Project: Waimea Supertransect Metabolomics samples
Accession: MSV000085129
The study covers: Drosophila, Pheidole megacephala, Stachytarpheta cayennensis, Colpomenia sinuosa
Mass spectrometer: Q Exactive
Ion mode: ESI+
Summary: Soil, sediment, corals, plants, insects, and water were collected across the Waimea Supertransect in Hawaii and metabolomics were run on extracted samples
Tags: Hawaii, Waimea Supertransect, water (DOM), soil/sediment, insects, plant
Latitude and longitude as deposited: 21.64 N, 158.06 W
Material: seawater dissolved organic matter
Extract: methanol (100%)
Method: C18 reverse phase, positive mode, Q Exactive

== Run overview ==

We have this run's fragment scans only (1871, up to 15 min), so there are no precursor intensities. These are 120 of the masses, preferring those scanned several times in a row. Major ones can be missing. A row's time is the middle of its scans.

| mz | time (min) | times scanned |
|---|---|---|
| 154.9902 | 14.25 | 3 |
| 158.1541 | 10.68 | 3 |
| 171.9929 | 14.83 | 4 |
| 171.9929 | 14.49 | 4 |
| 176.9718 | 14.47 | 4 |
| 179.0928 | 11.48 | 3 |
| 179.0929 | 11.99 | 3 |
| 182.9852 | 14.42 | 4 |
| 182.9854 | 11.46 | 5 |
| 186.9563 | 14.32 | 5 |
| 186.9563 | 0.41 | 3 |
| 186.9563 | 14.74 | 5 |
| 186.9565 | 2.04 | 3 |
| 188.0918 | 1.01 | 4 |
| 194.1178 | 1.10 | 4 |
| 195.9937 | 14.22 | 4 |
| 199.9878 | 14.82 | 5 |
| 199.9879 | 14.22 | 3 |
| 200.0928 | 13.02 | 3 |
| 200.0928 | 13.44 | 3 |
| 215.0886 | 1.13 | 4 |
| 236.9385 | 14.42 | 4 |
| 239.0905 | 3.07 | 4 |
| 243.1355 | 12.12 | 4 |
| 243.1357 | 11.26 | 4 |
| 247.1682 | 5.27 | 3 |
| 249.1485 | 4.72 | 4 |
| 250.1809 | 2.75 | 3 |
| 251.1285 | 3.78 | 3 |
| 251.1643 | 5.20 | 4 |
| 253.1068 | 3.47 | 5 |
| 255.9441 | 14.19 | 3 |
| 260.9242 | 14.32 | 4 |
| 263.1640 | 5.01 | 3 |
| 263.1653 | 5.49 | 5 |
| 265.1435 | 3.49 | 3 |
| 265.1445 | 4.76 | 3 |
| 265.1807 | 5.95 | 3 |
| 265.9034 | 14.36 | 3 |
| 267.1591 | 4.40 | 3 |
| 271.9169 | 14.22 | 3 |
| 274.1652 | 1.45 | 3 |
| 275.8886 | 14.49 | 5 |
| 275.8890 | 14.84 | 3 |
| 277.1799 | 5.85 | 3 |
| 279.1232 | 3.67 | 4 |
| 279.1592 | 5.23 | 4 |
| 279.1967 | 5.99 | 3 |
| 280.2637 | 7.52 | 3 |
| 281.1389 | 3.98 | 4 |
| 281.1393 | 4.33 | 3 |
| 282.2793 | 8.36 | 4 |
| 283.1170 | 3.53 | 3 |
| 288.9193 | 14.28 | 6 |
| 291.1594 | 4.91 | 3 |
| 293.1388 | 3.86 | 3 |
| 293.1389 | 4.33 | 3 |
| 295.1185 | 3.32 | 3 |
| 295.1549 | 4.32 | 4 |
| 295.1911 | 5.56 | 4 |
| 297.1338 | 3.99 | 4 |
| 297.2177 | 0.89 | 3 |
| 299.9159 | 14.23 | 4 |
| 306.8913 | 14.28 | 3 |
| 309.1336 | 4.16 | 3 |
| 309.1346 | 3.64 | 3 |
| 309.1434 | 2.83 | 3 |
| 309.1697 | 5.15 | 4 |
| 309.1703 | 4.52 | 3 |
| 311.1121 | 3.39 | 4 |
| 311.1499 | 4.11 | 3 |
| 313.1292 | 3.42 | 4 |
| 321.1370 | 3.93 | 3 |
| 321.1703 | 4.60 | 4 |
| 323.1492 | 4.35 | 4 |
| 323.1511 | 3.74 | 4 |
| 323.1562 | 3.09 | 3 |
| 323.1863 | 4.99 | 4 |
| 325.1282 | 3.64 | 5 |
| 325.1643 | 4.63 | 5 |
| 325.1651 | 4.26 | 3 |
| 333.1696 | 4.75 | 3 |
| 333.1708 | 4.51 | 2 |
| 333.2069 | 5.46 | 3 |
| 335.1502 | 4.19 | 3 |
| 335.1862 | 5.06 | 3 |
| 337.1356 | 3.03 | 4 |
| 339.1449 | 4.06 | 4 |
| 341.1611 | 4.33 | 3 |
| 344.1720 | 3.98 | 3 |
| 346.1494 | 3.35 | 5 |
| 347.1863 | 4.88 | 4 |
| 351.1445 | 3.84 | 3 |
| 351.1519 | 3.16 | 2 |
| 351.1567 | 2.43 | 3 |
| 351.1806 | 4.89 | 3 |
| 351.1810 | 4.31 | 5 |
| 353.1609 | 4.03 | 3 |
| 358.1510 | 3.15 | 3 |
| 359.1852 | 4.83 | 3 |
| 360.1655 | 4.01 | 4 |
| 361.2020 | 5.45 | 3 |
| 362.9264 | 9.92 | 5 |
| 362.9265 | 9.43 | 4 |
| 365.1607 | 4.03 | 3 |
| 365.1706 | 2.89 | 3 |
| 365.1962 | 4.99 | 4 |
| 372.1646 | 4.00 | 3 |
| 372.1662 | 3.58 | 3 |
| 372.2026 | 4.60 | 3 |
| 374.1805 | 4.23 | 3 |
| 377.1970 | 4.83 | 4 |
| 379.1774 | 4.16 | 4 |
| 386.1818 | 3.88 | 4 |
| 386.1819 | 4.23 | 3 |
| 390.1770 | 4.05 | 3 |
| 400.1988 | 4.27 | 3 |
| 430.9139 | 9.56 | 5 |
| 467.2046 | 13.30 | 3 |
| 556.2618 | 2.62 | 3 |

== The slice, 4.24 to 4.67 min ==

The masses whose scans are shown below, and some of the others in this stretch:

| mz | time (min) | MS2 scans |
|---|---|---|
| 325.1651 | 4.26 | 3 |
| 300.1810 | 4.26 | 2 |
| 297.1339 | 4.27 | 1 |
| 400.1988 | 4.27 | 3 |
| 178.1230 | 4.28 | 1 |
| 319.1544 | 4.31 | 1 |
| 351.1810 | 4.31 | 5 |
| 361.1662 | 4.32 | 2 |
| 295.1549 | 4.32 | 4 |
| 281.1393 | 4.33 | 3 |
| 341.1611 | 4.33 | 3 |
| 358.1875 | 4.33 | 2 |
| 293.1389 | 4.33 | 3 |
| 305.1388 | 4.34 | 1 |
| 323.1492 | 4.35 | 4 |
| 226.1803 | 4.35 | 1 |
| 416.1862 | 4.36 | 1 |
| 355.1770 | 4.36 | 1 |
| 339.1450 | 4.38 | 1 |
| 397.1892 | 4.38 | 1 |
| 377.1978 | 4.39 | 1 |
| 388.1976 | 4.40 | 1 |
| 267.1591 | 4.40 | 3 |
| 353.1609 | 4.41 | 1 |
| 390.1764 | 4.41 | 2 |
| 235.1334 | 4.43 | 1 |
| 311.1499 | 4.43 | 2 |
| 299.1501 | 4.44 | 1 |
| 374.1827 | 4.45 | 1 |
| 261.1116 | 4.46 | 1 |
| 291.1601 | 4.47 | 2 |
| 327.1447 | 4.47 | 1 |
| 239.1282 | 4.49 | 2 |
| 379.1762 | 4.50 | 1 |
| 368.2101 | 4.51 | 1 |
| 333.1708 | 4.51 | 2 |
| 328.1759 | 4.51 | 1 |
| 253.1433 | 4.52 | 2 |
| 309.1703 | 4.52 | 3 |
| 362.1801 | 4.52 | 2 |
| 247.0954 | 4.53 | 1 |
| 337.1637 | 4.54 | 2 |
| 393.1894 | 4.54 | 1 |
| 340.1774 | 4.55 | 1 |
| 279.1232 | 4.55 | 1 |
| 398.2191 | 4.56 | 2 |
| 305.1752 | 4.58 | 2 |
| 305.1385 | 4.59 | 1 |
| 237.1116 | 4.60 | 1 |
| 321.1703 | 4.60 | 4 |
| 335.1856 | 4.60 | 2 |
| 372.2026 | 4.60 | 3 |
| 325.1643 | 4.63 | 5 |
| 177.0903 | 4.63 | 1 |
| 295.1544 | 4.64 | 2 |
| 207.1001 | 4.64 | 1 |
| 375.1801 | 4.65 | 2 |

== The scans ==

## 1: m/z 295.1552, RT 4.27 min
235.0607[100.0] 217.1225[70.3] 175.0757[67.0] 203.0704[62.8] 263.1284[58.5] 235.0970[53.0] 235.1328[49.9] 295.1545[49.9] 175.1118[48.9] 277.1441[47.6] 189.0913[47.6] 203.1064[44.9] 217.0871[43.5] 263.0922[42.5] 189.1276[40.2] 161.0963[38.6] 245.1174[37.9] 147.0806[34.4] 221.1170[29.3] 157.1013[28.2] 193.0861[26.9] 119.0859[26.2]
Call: Ion C16H23O5+, likely [M+H]+ of C16H22O5; structure open.
Peak assignments:
119.0859 C9H11+ (C7H12O5 lost)
147.0806 C10H11O+ (C6H12O4 lost)
157.1013 C12H13+ (C4H10O5 lost)
161.0963 C11H13O+ (C5H10O4 lost)
175.0757 C11H11O2+ (C5H12O3 lost)
175.1118 C12H15O+ (C4H8O4 lost)
189.0913 C12H13O2+ (C4H10O3 lost)
189.1276 C13H17O+ (C3H6O4 lost)
193.0861 C11H13O3+ (C5H10O2 lost)
203.1064 C13H15O2+ (C3H8O3 lost)
217.0871 C13H13O3+
217.1225 C14H17O2+ (C2H6O3 lost)
221.1170 C13H17O3+ (C3H6O2 lost)
235.0970 C13H15O4+ (C3H8O lost)
235.1328 C14H19O3+ (C2H4O2 lost)
245.1174 C15H17O3+
263.1284 C15H19O4+ (CH4O lost)
277.1441 C16H21O4+ (H2O lost)
295.1545 precursor

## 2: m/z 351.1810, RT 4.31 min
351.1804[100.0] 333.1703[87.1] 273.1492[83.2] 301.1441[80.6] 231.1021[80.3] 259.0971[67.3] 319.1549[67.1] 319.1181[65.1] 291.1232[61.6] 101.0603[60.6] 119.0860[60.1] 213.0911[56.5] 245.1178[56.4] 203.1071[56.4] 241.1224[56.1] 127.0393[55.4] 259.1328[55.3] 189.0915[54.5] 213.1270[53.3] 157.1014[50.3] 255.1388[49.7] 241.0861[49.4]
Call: Ion C19H27O6+, likely [M+H]+ of C19H26O6; structure open.
Peak assignments:
101.0603 C5H9O2+
119.0860 C9H11+
127.0393 C6H7O3+
157.1014 C12H13+ (C7H14O6 lost)
189.0915 C12H13O2+ (C7H14O4 lost)
203.1071 C13H15O2+ (C6H12O4 lost)
231.1021 C14H15O3+ (C5H12O3 lost)
241.1224 C16H17O2+
245.1178 C15H17O3+ (C4H10O3 lost)
255.1388 C17H19O2+
259.1328 C16H19O3+ (C3H8O3 lost)
273.1492 C17H21O3+ (C2H6O3 lost)
291.1232 C16H19O5+ (C3H8O lost)
301.1441 C18H21O4+
319.1549 C18H23O5+ (CH4O lost)
333.1703 C19H25O5+ (H2O lost)
351.1804 precursor

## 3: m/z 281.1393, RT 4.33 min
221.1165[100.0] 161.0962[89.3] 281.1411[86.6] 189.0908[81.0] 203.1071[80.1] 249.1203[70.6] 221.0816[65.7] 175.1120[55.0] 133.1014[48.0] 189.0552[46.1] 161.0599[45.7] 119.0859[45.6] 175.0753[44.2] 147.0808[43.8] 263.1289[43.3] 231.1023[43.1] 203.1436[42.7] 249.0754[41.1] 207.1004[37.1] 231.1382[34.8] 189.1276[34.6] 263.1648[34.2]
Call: Ion C15H21O5+, likely [M+H]+ of C15H20O5; structure open.
Peak assignments:
119.0859 C9H11+ (C6H10O5 lost)
133.1014 C10H13+ (C5H8O5 lost)
147.0808 C10H11O+ (C5H10O4 lost)
161.0599 C10H9O2+ (C5H12O3 lost)
161.0962 C11H13O+ (C4H8O4 lost)
175.0753 C11H11O2+ (C4H10O3 lost)
175.1120 C12H15O+ (C3H6O4 lost)
189.0908 C12H13O2+ (C3H8O3 lost)
189.1276 C13H17O+ (C2H4O4 lost)
203.1071 C13H15O2+ (C2H6O3 lost)
203.1436 C14H19O+ (CH2O4 lost)
221.0816 C12H13O4+ (C3H8O lost)
231.1023 C14H15O3+
263.1289 C15H19O4+ (H2O lost)
281.1411 precursor

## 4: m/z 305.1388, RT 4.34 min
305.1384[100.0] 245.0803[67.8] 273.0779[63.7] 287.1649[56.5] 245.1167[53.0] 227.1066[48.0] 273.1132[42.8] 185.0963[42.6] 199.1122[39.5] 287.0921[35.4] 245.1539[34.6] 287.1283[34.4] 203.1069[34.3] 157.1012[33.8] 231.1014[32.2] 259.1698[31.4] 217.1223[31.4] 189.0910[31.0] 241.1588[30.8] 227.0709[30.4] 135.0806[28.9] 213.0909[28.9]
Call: Composition C17H21O5+; not identified further.
Peak assignments:
135.0806 C9H11O+ (C8H10O4 lost)
157.1012 C12H13+ (C5H8O5 lost)
185.0963 C13H13O+ (C4H8O4 lost)
189.0910 C12H13O2+ (C5H8O3 lost)
199.1122 C14H15O+ (C3H6O4 lost)
203.1069 C13H15O2+ (C4H6O3 lost)
213.0909 C14H13O2+ (C3H8O3 lost)
217.1223 C14H17O2+ (C3H4O3 lost)
227.0709 C14H11O3+
227.1066 C15H15O2+ (C2H6O3 lost)
231.1014 C14H15O3+ (C3H6O2 lost)
273.1132 C16H17O4+ (CH4O lost)
287.1283 C17H19O4+ (H2O lost)
305.1384 precursor

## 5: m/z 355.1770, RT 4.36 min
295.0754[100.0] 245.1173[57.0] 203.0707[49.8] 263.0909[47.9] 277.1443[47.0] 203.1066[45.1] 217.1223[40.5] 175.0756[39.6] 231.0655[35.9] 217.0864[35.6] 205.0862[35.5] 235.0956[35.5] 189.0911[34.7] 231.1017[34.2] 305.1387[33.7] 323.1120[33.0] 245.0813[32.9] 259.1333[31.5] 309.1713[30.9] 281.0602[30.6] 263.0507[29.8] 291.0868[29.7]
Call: Ion formula probably C18H27O7+. This ion alone may not settle the call.
Peak assignments:
175.0756 C11H11O2+ (C7H16O5 lost)
189.0911 C12H13O2+ (C6H14O5 lost)
203.1066 C13H15O2+ (C5H12O5 lost)
205.0862 C12H13O3+ (C6H14O4 lost)
217.1223 C14H17O2+ (C4H10O5 lost)
245.1173 C15H17O3+
259.1333 C16H19O3+
277.1443 C16H21O4+ (C2H6O3 lost)
305.1387 C17H21O5+
309.1713 C17H25O5+ (CH2O2 lost)

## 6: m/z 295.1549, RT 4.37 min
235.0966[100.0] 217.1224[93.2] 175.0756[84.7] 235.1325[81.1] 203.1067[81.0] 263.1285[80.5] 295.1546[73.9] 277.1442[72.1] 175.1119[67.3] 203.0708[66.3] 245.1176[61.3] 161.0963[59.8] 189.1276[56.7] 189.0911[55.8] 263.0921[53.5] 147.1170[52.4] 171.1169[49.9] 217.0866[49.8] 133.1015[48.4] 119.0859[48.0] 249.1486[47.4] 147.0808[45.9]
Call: Ion C16H23O5+, likely [M+H]+ of C16H22O5; structure open.
Peak assignments:
119.0859 C9H11+ (C7H12O5 lost)
133.1015 C10H13+ (C6H10O5 lost)
147.0808 C10H11O+ (C6H12O4 lost)
147.1170 C11H15+ (C5H8O5 lost)
161.0963 C11H13O+ (C5H10O4 lost)
171.1169 C13H15+ (C3H8O5 lost)
175.0756 C11H11O2+ (C5H12O3 lost)
175.1119 C12H15O+ (C4H8O4 lost)
189.0911 C12H13O2+ (C4H10O3 lost)
189.1276 C13H17O+ (C3H6O4 lost)
203.1067 C13H15O2+ (C3H8O3 lost)
217.0866 C13H13O3+
217.1224 C14H17O2+ (C2H6O3 lost)
235.0966 C13H15O4+ (C3H8O lost)
235.1325 C14H19O3+ (C2H4O2 lost)
245.1176 C15H17O3+
249.1486 C15H21O3+ (CH2O2 lost)
263.1285 C15H19O4+ (CH4O lost)
277.1442 C16H21O4+ (H2O lost)
295.1546 precursor

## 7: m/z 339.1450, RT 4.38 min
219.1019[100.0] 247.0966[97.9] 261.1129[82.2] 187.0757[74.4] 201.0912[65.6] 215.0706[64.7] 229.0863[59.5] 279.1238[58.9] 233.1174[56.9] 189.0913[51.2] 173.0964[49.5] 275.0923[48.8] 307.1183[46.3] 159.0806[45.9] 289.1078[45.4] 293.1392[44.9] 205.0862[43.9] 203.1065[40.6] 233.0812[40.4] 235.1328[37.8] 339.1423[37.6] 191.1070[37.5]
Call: Ion C17H23O7+, likely [M+H]+ of C17H22O7; structure open.
Peak assignments:
159.0806 C11H11O+ (C6H12O6 lost)
173.0964 C12H13O+ (C5H10O6 lost)
187.0757 C12H11O2+ (C5H12O5 lost)
189.0913 C12H13O2+ (C5H10O5 lost)
191.1070 C12H15O2+ (C5H8O5 lost)
201.0912 C13H13O2+ (C4H10O5 lost)
203.1065 C13H15O2+ (C4H8O5 lost)
205.0862 C12H13O3+ (C5H10O4 lost)
219.1019 C13H15O3+ (C4H8O4 lost)
229.0863 C14H13O3+
233.0812 C13H13O4+ (C4H10O3 lost)
233.1174 C14H17O3+ (C3H6O4 lost)
235.1328 C14H19O3+ (C3H4O4 lost)
247.0966 C14H15O4+ (C3H8O3 lost)
261.1129 C15H17O4+ (C2H6O3 lost)
275.0923 C15H15O5+
279.1238 C15H19O5+ (C2H4O2 lost)
289.1078 C16H17O5+
293.1392 C16H21O5+ (CH2O2 lost)
307.1183 C16H19O6+ (CH4O lost)
339.1423 precursor

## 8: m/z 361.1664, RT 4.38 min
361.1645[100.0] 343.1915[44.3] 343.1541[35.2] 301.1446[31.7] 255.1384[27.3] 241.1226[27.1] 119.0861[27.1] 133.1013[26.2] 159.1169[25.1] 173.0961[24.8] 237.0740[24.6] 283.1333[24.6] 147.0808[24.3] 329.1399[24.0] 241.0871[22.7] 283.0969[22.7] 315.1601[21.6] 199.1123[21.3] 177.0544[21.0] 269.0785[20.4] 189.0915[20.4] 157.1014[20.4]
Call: Ion C20H25O6+, likely [M+H]+ of C20H24O6; structure open.
Peak assignments:
119.0861 C9H11+
133.1013 C10H13+
147.0808 C10H11O+
157.1014 C12H13+
159.1169 C12H15+
173.0961 C12H13O+ (C8H12O5 lost)
177.0544 C10H9O3+ (C10H16O3 lost)
189.0915 C12H13O2+ (C8H12O4 lost)
199.1123 C14H15O+ (C6H10O5 lost)
241.0871 C15H13O3+ (C5H12O3 lost)
241.1226 C16H17O2+ (C4H8O4 lost)
255.1384 C17H19O2+ (C3H6O4 lost)
283.0969 C17H15O4+
283.1333 C18H19O3+ (C2H6O3 lost)
301.1446 C18H21O4+ (C2H4O2 lost)
315.1601 C19H23O4+ (CH2O2 lost)
329.1399 C19H21O5+ (CH4O lost)
343.1541 C20H23O5+ (H2O lost)
361.1645 precursor

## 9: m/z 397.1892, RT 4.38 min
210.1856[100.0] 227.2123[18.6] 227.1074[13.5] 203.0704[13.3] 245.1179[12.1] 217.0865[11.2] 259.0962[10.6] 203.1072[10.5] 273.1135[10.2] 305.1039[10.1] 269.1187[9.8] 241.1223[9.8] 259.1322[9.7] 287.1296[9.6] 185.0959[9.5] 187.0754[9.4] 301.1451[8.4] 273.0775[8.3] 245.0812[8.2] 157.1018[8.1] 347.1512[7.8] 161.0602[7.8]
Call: Likely calcium adduct ion: CaC17H31N3O5+.

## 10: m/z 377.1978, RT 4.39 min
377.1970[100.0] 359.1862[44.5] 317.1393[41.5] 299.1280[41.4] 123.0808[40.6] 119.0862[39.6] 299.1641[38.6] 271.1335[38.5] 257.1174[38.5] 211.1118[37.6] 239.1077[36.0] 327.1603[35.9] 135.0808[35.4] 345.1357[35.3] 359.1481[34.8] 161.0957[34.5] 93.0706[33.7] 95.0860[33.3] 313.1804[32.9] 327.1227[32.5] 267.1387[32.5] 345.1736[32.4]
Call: Ion formula probably C21H29O6+. A better scan would help confirm this.
Peak assignments:
93.0706 C7H9+
95.0860 C7H11+
119.0862 C9H11+
123.0808 C8H11O+
135.0808 C9H11O+
211.1118 C15H15O+ (C6H14O5 lost)
257.1174 C16H17O3+ (C5H12O3 lost)
267.1387 C18H19O2+
271.1335 C17H19O3+ (C4H10O3 lost)
299.1280 C18H19O4+
299.1641 C19H23O3+ (C2H6O3 lost)
313.1804 C20H25O3+ (CH2O2 + H2O lost)
317.1393 C18H21O5+ (C3H8O lost)
327.1603 C20H23O4+
359.1862 C21H27O5+ (H2O lost)
377.1970 precursor

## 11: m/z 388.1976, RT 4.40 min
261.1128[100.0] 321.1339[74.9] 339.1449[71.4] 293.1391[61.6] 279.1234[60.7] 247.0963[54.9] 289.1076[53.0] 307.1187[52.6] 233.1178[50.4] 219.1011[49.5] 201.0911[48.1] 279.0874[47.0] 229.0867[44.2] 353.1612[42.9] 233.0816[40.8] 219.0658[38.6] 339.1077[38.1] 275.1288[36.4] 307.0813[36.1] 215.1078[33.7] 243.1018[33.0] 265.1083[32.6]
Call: Ion C18H30NO8+, likely [M+NH4]+ of C18H26O8; structure open.
Peak assignments:
201.0911 C13H13O2+
243.1018 C15H15O3+
261.1128 C15H17O4+
275.1288 C16H19O4+
279.1234 C15H19O5+
289.1076 C16H17O5+
293.1391 C16H21O5+
307.1187 C16H19O6+
321.1339 C17H21O6+
339.1449 C17H23O7+
353.1612 C18H25O7+ (H2O + NH3 lost)

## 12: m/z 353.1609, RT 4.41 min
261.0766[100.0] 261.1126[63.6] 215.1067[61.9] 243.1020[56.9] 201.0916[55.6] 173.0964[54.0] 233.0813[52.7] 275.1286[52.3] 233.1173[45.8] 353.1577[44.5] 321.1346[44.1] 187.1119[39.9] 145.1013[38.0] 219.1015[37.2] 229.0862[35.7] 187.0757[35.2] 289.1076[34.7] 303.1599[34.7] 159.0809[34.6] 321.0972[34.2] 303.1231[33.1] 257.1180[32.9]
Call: Appears at about the same time as scan 11, and together they fit one molecule, C18H26O8, as [M+NH4]+ there and [M+H-H2O]+ here. The ion is then C18H25O7+.
Peak assignments:
145.1013 C11H13+
159.0809 C11H11O+ (C7H14O6 lost)
173.0964 C12H13O+ (C6H12O6 lost)
187.0757 C12H11O2+ (C6H14O5 lost)
187.1119 C13H15O+ (C5H10O6 lost)
201.0916 C13H13O2+ (C5H12O5 lost)
215.1067 C14H15O2+ (C4H10O5 lost)
219.1015 C13H15O3+ (C5H10O4 lost)
233.0813 C13H13O4+ (C5H12O3 lost)
233.1173 C14H17O3+ (C4H8O4 lost)
243.1020 C15H15O3+
257.1180 C16H17O3+
261.1126 C15H17O4+ (C3H8O3 lost)
275.1286 C16H19O4+ (C2H6O3 lost)
289.1076 C16H17O5+
303.1231 C17H19O5+
321.1346 C17H21O6+ (CH4O lost)
353.1577 precursor

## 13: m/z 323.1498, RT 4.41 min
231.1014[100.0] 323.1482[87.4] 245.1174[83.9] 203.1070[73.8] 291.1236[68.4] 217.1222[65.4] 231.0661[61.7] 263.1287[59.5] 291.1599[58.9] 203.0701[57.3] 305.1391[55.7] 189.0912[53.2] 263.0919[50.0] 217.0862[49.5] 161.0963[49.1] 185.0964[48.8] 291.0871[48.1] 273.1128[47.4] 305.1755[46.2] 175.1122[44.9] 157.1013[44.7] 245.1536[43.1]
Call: Ion C17H23O6+, likely [M+H]+ of C17H22O6; structure open.
Peak assignments:
157.1013 C12H13+ (C5H10O6 lost)
161.0963 C11H13O+ (C6H10O5 lost)
175.1122 C12H15O+ (C5H8O5 lost)
185.0964 C13H13O+ (C4H10O5 lost)
189.0912 C12H13O2+ (C5H10O4 lost)
203.0701 C12H11O3+ (C5H12O3 lost)
203.1070 C13H15O2+ (C4H8O4 lost)
217.0862 C13H13O3+ (C4H10O3 lost)
217.1222 C14H17O2+ (C3H6O4 lost)
231.1014 C14H15O3+ (C3H8O3 lost)
245.1174 C15H17O3+ (C2H6O3 lost)
245.1536 C16H21O2+ (CH2O4 lost)
263.0919 C14H15O5+ (C3H8O lost)
263.1287 C15H19O4+ (C2H4O2 lost)
273.1128 C16H17O4+
291.1236 C16H19O5+ (CH4O lost)
305.1391 C17H21O5+ (H2O lost)
323.1482 precursor

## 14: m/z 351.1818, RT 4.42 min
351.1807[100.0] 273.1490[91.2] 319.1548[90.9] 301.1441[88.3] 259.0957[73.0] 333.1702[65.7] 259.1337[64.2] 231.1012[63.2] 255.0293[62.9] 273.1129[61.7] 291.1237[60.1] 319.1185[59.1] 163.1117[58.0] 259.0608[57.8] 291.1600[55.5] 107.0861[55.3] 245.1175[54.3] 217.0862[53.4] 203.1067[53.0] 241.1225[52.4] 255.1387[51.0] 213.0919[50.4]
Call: Ion C19H27O6+, likely [M+H]+ of C19H26O6; structure open.
Peak assignments:
107.0861 C8H11+
163.1117 C11H15O+ (C8H12O5 lost)
203.1067 C13H15O2+ (C6H12O4 lost)
217.0862 C13H13O3+ (C6H14O3 lost)
231.1012 C14H15O3+ (C5H12O3 lost)
241.1225 C16H17O2+
245.1175 C15H17O3+ (C4H10O3 lost)
255.1387 C17H19O2+
259.1337 C16H19O3+ (C3H8O3 lost)
273.1129 C16H17O4+
273.1490 C17H21O3+ (C2H6O3 lost)
291.1237 C16H19O5+ (C3H8O lost)
291.1600 C17H23O4+ (C2H4O2 lost)
301.1441 C18H21O4+
319.1548 C18H23O5+ (CH4O lost)
333.1702 C19H25O5+ (H2O lost)
351.1807 precursor

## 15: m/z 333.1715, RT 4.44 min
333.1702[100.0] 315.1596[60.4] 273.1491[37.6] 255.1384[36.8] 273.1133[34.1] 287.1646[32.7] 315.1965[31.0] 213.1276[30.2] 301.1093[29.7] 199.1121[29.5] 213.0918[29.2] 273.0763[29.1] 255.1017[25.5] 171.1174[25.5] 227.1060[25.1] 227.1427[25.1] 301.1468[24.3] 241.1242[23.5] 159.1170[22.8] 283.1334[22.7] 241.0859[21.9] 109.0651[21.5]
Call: Ion formula probably C19H25O5+. A better scan would help confirm this.
Peak assignments:
109.0651 C7H9O+
159.1170 C12H15+ (C7H10O5 lost)
171.1174 C13H15+ (C6H10O5 lost)
199.1121 C14H15O+ (C5H10O4 lost)
213.0918 C14H13O2+ (C5H12O3 lost)
213.1276 C15H17O+ (C4H8O4 lost)
241.1242 C16H17O2+ (C3H8O3 lost)
255.1017 C16H15O3+
255.1384 C17H19O2+ (C2H6O3 lost)
273.1133 C16H17O4+ (C3H8O lost)
273.1491 C17H21O3+ (C2H4O2 lost)
283.1334 C18H19O3+
287.1646 C18H23O3+ (CH2O2 lost)
315.1596 C19H23O4+ (H2O lost)
333.1702 precursor

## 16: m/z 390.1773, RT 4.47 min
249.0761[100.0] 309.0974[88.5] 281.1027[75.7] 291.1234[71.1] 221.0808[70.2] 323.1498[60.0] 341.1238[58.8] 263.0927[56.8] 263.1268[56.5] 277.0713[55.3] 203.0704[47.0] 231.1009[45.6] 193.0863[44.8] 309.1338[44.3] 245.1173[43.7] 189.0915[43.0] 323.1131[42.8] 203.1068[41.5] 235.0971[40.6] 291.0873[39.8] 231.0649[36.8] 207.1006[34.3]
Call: Ion C17H28NO9+, likely [M+NH4]+ of C17H24O9; structure open.
Peak assignments:
189.0915 C12H13O2+
193.0863 C11H13O3+ (C6H15NO6 lost)
203.0704 C12H11O3+
203.1068 C13H15O2+
245.1173 C15H17O3+
263.0927 C14H15O5+
277.0713 C14H13O6+
281.1027 C14H17O6+
291.0873 C15H15O6+
291.1234 C16H19O5+
309.0974 C15H17O7+
309.1338 C16H21O6+
323.1131 C16H19O7+
341.1238 C16H21O8+

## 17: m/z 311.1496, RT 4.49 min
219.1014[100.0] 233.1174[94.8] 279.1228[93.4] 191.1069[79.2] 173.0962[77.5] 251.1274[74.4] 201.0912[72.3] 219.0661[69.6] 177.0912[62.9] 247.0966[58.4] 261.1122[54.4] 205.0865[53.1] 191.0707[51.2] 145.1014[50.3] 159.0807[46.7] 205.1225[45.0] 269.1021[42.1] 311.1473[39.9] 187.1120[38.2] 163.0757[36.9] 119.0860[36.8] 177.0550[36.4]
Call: Ion C16H23O6+, likely [M+H]+ of C16H22O6; structure open.
Peak assignments:
119.0860 C9H11+ (C7H12O6 lost)
145.1014 C11H13+ (C5H10O6 lost)
159.0807 C11H11O+ (C5H12O5 lost)
163.0757 C10H11O2+ (C6H12O4 lost)
173.0962 C12H13O+ (C4H10O5 lost)
177.0550 C10H9O3+ (C6H14O3 lost)
177.0912 C11H13O2+ (C5H10O4 lost)
187.1120 C13H15O+ (C3H8O5 lost)
191.0707 C11H11O3+ (C5H12O3 lost)
191.1069 C12H15O2+ (C4H8O4 lost)
201.0912 C13H13O2+
205.0865 C12H13O3+ (C4H10O3 lost)
205.1225 C13H17O2+ (C3H6O4 lost)
219.1014 C13H15O3+ (C3H8O3 lost)
233.1174 C14H17O3+ (C2H6O3 lost)
247.0966 C14H15O4+
251.1274 C14H19O4+ (C2H4O2 lost)
261.1122 C15H17O4+
269.1021 C13H17O6+ (C3H6 lost)
279.1228 C15H19O5+ (CH4O lost)
311.1473 precursor

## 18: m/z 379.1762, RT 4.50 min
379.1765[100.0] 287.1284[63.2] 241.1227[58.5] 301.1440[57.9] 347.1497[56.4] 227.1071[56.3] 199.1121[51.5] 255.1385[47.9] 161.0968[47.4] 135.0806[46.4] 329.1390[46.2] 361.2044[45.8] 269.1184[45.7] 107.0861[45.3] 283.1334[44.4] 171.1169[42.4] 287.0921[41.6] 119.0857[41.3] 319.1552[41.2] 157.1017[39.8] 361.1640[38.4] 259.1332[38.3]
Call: Ion C20H27O7+, likely [M+H]+ of C20H26O7; structure open.
Peak assignments:
107.0861 C8H11+
119.0857 C9H11+
135.0806 C9H11O+
157.1017 C12H13+
161.0968 C11H13O+
171.1169 C13H15+
199.1121 C14H15O+ (C6H12O6 lost)
227.1071 C15H15O2+ (C5H12O5 lost)
241.1227 C16H17O2+ (C4H10O5 lost)
255.1385 C17H19O2+ (C3H8O5 lost)
259.1332 C16H19O3+ (C4H8O4 lost)
269.1184 C17H17O3+
283.1334 C18H19O3+
287.1284 C17H19O4+ (C3H8O3 lost)
301.1440 C18H21O4+ (C2H6O3 lost)
319.1552 C18H23O5+ (C2H4O2 lost)
329.1390 C19H21O5+
347.1497 C19H23O6+ (CH4O lost)
379.1765 precursor

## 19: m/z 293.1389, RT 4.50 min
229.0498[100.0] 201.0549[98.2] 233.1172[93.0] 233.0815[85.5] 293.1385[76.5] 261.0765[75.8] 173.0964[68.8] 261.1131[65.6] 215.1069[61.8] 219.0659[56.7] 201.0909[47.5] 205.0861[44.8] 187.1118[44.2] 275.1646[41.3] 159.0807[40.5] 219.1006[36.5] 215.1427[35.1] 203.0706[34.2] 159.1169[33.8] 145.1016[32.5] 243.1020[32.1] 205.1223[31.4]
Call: Ion formula probably C16H21O5+.
Peak assignments:
145.1016 C11H13+ (C5H8O5 lost)
159.0807 C11H11O+ (C5H10O4 lost)
159.1169 C12H15+ (C4H6O5 lost)
173.0964 C12H13O+ (C4H8O4 lost)
187.1118 C13H15O+ (C3H6O4 lost)
201.0909 C13H13O2+ (C3H8O3 lost)
203.0706 C12H11O3+ (C4H10O2 lost)
205.0861 C12H13O3+ (C4H8O2 lost)
205.1223 C13H17O2+ (C3H4O3 lost)
215.1069 C14H15O2+ (C2H6O3 lost)
219.0659 C12H11O4+ (C4H10O lost)
233.0815 C13H13O4+ (C3H8O lost)
233.1172 C14H17O3+ (C2H4O2 lost)
243.1020 C15H15O3+
261.1131 C15H17O4+ (CH4O lost)
293.1385 precursor

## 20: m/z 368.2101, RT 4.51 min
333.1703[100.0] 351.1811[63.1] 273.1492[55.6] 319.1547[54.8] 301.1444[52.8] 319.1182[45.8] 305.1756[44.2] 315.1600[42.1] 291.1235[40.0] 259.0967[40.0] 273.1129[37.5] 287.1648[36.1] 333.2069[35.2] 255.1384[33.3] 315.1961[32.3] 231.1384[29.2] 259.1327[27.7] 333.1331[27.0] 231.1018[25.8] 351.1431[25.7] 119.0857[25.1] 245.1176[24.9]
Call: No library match. Formula: undetermined. Fragments with one fitting formula: 119.0857 C9H11+.

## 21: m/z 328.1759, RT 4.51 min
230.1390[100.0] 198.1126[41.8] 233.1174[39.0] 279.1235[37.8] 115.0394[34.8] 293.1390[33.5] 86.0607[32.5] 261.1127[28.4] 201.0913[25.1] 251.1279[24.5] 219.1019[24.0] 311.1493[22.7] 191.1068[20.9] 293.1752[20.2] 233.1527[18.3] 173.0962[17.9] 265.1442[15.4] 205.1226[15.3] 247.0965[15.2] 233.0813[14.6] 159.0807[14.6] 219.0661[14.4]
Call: Appears at about the same time as scan 17, and the two masses fit one molecule, C16H22O6, as [M+H]+ there and [M+NH4]+ here. The ion is then C16H26NO6+.
Peak assignments:
115.0394 C5H7O3+
159.0807 C11H11O+
173.0962 C12H13O+
191.1068 C12H15O2+ (C4H11NO4 lost)
198.1126 C10H16NO3+ (C6H10O3 lost)
201.0913 C13H13O2+
205.1226 C13H17O2+ (C3H9NO4 lost)
219.1019 C13H15O3+
230.1390 C11H20NO4+ (C5H6O2 lost)
233.0813 C13H13O4+
233.1174 C14H17O3+
247.0965 C14H15O4+
251.1279 C14H19O4+ (C2H7NO2 lost)
261.1127 C15H17O4+
265.1442 C15H21O4+ (CH5NO2 lost)
279.1235 C15H19O5+
293.1390 C16H21O5+ (H2O + NH3 lost)
311.1493 C16H23O6+ (NH3 lost)

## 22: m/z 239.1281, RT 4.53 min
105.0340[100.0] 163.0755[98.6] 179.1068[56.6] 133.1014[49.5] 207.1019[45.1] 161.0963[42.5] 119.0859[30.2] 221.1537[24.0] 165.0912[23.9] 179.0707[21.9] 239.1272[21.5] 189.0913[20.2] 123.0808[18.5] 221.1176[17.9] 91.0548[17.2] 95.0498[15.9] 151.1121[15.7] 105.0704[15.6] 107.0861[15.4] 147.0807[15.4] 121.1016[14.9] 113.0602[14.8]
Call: Ion C13H19O4+, likely [M+H]+ of C13H18O4; structure open. Class: Benzene and substituted derivatives.
Peak assignments:
91.0548 C7H7+ (C6H12O4 lost)
95.0498 C6H7O+ (C7H12O3 lost)
105.0340 C7H5O+ (C6H14O3 lost)
105.0704 C8H9+ (C5H10O4 lost)
107.0861 C8H11+ (C5H8O4 lost)
113.0602 C6H9O2+ (C7H10O2 lost)
119.0859 C9H11+ (C4H8O4 lost)
121.1016 C9H13+ (C4H6O4 lost)
123.0808 C8H11O+ (C5H8O3 lost)
133.1014 C10H13+ (C3H6O4 lost)
147.0807 C10H11O+ (C3H8O3 lost)
151.1121 C10H15O+ (C3H4O3 lost)
161.0963 C11H13O+ (C2H6O3 lost)
163.0755 C10H11O2+ (C3H8O2 lost)
165.0912 C10H13O2+ (C3H6O2 lost)
179.0707 C10H11O3+ (C3H8O lost)
179.1068 C11H15O2+ (C2H4O2 lost)
189.0913 C12H13O2+
207.1019 C12H15O3+ (CH4O lost)
221.1176 C13H17O3+ (H2O lost)
239.1272 precursor

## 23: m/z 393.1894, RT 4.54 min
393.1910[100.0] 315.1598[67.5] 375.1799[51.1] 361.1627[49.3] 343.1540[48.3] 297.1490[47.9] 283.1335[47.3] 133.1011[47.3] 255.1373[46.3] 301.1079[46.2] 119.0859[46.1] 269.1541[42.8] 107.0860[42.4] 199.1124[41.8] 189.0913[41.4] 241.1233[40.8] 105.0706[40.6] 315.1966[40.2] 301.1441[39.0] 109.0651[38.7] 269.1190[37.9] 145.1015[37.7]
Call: Ion C21H29O7+, likely [M+H]+ of C21H28O7; structure open.
Peak assignments:
105.0706 C8H9+
107.0860 C8H11+
109.0651 C7H9O+
119.0859 C9H11+
133.1011 C10H13+
145.1015 C11H13+
189.0913 C12H13O2+
199.1124 C14H15O+ (C7H14O6 lost)
241.1233 C16H17O2+ (C5H12O5 lost)
269.1541 C18H21O2+ (C3H8O5 lost)
283.1335 C18H19O3+
297.1490 C19H21O3+
301.1441 C18H21O4+ (C3H8O3 lost)
315.1598 C19H23O4+ (C2H6O3 lost)
315.1966 C20H27O3+ (CH2O4 lost)
343.1540 C20H23O5+
375.1799 C21H27O6+ (H2O lost)
393.1910 precursor

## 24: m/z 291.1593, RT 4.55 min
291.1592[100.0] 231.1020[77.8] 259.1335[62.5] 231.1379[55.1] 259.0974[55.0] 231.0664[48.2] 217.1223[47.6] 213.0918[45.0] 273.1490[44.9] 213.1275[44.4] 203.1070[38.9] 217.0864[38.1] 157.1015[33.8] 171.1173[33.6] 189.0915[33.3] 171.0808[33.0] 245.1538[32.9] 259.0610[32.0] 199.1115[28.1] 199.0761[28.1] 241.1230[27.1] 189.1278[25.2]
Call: Composition C17H23O4+; not identified further.
Peak assignments:
157.1015 C12H13+ (C5H10O4 lost)
171.0808 C12H11O+ (C5H12O3 lost)
171.1173 C13H15+ (C4H8O4 lost)
189.0915 C12H13O2+ (C5H10O2 lost)
189.1278 C13H17O+ (C4H6O3 lost)
199.1115 C14H15O+ (C3H8O3 lost)
203.1070 C13H15O2+ (C4H8O2 lost)
213.0918 C14H13O2+
213.1275 C15H17O+ (C2H6O3 lost)
217.0864 C13H13O3+ (C4H10O lost)
217.1223 C14H17O2+ (C3H6O2 lost)
231.1020 C14H15O3+ (C3H8O lost)
231.1379 C15H19O2+ (C2H4O2 lost)
241.1230 C16H17O2+
245.1538 C16H21O2+ (CH2O2 lost)
259.1335 C16H19O3+ (CH4O lost)
273.1490 C17H21O3+ (H2O lost)
291.1592 precursor

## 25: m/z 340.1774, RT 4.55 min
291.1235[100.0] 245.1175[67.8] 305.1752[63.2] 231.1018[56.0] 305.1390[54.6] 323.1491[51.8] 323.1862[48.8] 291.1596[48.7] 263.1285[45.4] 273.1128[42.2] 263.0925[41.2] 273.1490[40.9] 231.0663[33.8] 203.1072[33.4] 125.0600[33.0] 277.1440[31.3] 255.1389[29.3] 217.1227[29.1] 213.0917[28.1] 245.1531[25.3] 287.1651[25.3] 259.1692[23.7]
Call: Ion formula probably C17H26NO6+. This ion alone may not settle the call.
Peak assignments:
125.0600 C7H9O2+
203.1072 C13H15O2+ (C4H11NO4 lost)
213.0917 C14H13O2+
217.1227 C14H17O2+ (C3H9NO4 lost)
231.1018 C14H15O3+
245.1175 C15H17O3+
263.0925 C14H15O5+
263.1285 C15H19O4+ (C2H7NO2 lost)
273.1128 C16H17O4+
277.1440 C16H21O4+ (CH5NO2 lost)
291.1235 C16H19O5+
305.1390 C17H21O5+ (H2O + NH3 lost)
323.1491 C17H23O6+ (NH3 lost)

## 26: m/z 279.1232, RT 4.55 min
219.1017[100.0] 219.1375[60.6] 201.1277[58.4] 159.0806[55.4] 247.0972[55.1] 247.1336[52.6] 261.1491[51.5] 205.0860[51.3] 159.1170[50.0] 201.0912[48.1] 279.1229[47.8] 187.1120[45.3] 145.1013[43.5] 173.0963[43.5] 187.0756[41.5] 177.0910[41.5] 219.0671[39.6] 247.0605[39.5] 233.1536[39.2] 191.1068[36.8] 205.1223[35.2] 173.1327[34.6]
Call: Composition C15H19O5+; not identified further.
Peak assignments:
145.1013 C11H13+ (C4H6O5 lost)
159.0806 C11H11O+ (C4H8O4 lost)
159.1170 C12H15+ (C3H4O5 lost)
173.0963 C12H13O+ (C3H6O4 lost)
173.1327 C13H17+ (C2H2O5 lost)
177.0910 C11H13O2+ (C4H6O3 lost)
187.0756 C12H11O2+ (C3H8O3 lost)
187.1120 C13H15O+ (C2H4O4 lost)
191.1068 C12H15O2+ (C3H4O3 lost)
201.0912 C13H13O2+ (C2H6O3 lost)
201.1277 C14H17O+ (CH2O4 lost)
205.0860 C12H13O3+ (C3H6O2 lost)
205.1223 C13H17O2+ (C2H2O3 lost)
219.0671 C12H11O4+ (C3H8O lost)
219.1017 C13H15O3+ (C2H4O2 lost)
247.0972 C14H15O4+ (CH4O lost)
279.1229 precursor

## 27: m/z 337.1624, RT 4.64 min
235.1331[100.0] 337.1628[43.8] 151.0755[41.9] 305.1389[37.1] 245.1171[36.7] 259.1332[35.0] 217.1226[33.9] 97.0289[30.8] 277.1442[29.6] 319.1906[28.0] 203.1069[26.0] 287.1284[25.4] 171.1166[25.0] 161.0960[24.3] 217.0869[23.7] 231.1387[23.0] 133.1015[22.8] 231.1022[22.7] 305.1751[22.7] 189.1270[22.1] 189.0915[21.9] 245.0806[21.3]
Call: Composition C18H25O6+; not identified further.
Peak assignments:
97.0289 C5H5O2+
133.1015 C10H13+
151.0755 C9H11O2+ (C9H14O4 lost)
161.0960 C11H13O+ (C7H12O5 lost)
171.1166 C13H15+ (C5H10O6 lost)
189.0915 C12H13O2+ (C6H12O4 lost)
203.1069 C13H15O2+ (C5H10O4 lost)
217.0869 C13H13O3+ (C5H12O3 lost)
217.1226 C14H17O2+ (C4H8O4 lost)
231.1022 C14H15O3+ (C4H10O3 lost)
231.1387 C15H19O2+ (C3H6O4 lost)
235.1331 C14H19O3+ (C4H6O3 lost)
245.1171 C15H17O3+ (C3H8O3 lost)
259.1332 C16H19O3+ (C2H6O3 lost)
277.1442 C16H21O4+ (C2H4O2 lost)
287.1284 C17H19O4+
305.1389 C17H21O5+ (CH4O lost)
337.1628 precursor

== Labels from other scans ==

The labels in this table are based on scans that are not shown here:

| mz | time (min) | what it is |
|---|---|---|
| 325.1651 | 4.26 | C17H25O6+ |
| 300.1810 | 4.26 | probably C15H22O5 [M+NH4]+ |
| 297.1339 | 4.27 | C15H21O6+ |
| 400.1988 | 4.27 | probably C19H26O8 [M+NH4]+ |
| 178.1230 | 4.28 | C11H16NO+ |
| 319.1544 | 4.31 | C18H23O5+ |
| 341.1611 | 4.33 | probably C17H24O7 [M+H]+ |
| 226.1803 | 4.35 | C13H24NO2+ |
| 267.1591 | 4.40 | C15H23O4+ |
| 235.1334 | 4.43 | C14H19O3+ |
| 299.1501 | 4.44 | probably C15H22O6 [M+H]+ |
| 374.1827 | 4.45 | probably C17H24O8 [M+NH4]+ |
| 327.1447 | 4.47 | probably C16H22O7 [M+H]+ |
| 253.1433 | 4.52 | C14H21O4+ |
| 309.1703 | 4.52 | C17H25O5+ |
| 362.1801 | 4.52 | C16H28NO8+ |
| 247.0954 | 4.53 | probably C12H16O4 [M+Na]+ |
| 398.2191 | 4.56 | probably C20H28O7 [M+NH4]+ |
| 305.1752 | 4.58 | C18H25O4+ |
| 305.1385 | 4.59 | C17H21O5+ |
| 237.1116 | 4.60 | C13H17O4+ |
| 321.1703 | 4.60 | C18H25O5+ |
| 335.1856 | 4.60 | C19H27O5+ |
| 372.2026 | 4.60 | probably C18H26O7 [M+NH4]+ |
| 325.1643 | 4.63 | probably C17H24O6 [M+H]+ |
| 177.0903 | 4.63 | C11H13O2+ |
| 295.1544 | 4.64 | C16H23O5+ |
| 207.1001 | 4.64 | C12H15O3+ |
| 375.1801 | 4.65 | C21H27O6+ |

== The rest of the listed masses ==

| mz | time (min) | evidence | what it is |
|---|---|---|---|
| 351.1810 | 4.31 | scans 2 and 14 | probably C19H26O6 [M+H]+ |
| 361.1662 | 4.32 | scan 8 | probably C20H24O6 [M+H]+ |
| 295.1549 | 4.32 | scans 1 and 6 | probably C16H22O5 [M+H]+ |
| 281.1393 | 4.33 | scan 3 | probably C15H20O5 [M+H]+ |
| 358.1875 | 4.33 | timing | probably [M+NH4]+ of the molecule that gives 341.1611 (C17H24O7) |
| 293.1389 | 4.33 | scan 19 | tentatively C16H21O5+ |
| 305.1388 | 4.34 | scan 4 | C17H21O5+ |
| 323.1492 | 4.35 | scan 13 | probably C17H22O6 [M+H]+ |
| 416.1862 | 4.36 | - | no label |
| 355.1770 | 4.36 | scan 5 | tentatively C18H27O7+ |
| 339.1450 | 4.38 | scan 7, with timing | probably [M+H-H2O]+ of the molecule that gives 374.1827 (C17H24O8) |
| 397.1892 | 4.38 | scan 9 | probably a calcium adduct ion |
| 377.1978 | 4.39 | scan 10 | tentatively C21H29O6+ |
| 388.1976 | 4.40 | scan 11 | probably C18H26O8 [M+NH4]+ |
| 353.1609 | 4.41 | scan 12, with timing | probably [M+H-H2O]+ of the molecule that gives 388.1976 (C18H26O8) |
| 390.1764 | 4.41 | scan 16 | probably C17H24O9 [M+NH4]+ |
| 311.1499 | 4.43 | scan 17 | probably C16H22O6 [M+H]+ |
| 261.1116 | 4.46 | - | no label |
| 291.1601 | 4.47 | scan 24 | C17H23O4+ |
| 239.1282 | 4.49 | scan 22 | probably C13H18O4 [M+H]+ |
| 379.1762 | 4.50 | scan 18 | probably C20H26O7 [M+H]+ |
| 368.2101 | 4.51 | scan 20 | no label |
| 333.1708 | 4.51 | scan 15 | tentatively C19H25O5+ |
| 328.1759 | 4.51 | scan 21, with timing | probably [M+NH4]+ of the molecule that gives 311.1499 (C16H22O6) |
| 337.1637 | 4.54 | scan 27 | C18H25O6+ |
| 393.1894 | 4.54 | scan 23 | probably C21H28O7 [M+H]+ |
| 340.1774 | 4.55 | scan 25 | tentatively C17H26NO6+ |
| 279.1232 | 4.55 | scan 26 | C15H19O5+ |

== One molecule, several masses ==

- At 4.33 min, 2 masses probably come from one molecule, C17H24O7: 341.1611 [M+H]+ and 358.1875 [M+NH4]+.
- At 4.40 min, 2 masses probably come from one molecule, C18H26O8: 388.1976 [M+NH4]+ and 353.1609 [M+H-H2O]+.
- At 4.43 min, 2 masses probably come from one molecule, C16H22O6: 311.1499 [M+H]+ and 328.1759 [M+NH4]+.
- At 4.45 min, 2 masses probably come from one molecule, C17H24O8: 374.1827 [M+NH4]+ and 339.1450 [M+H-H2O]+.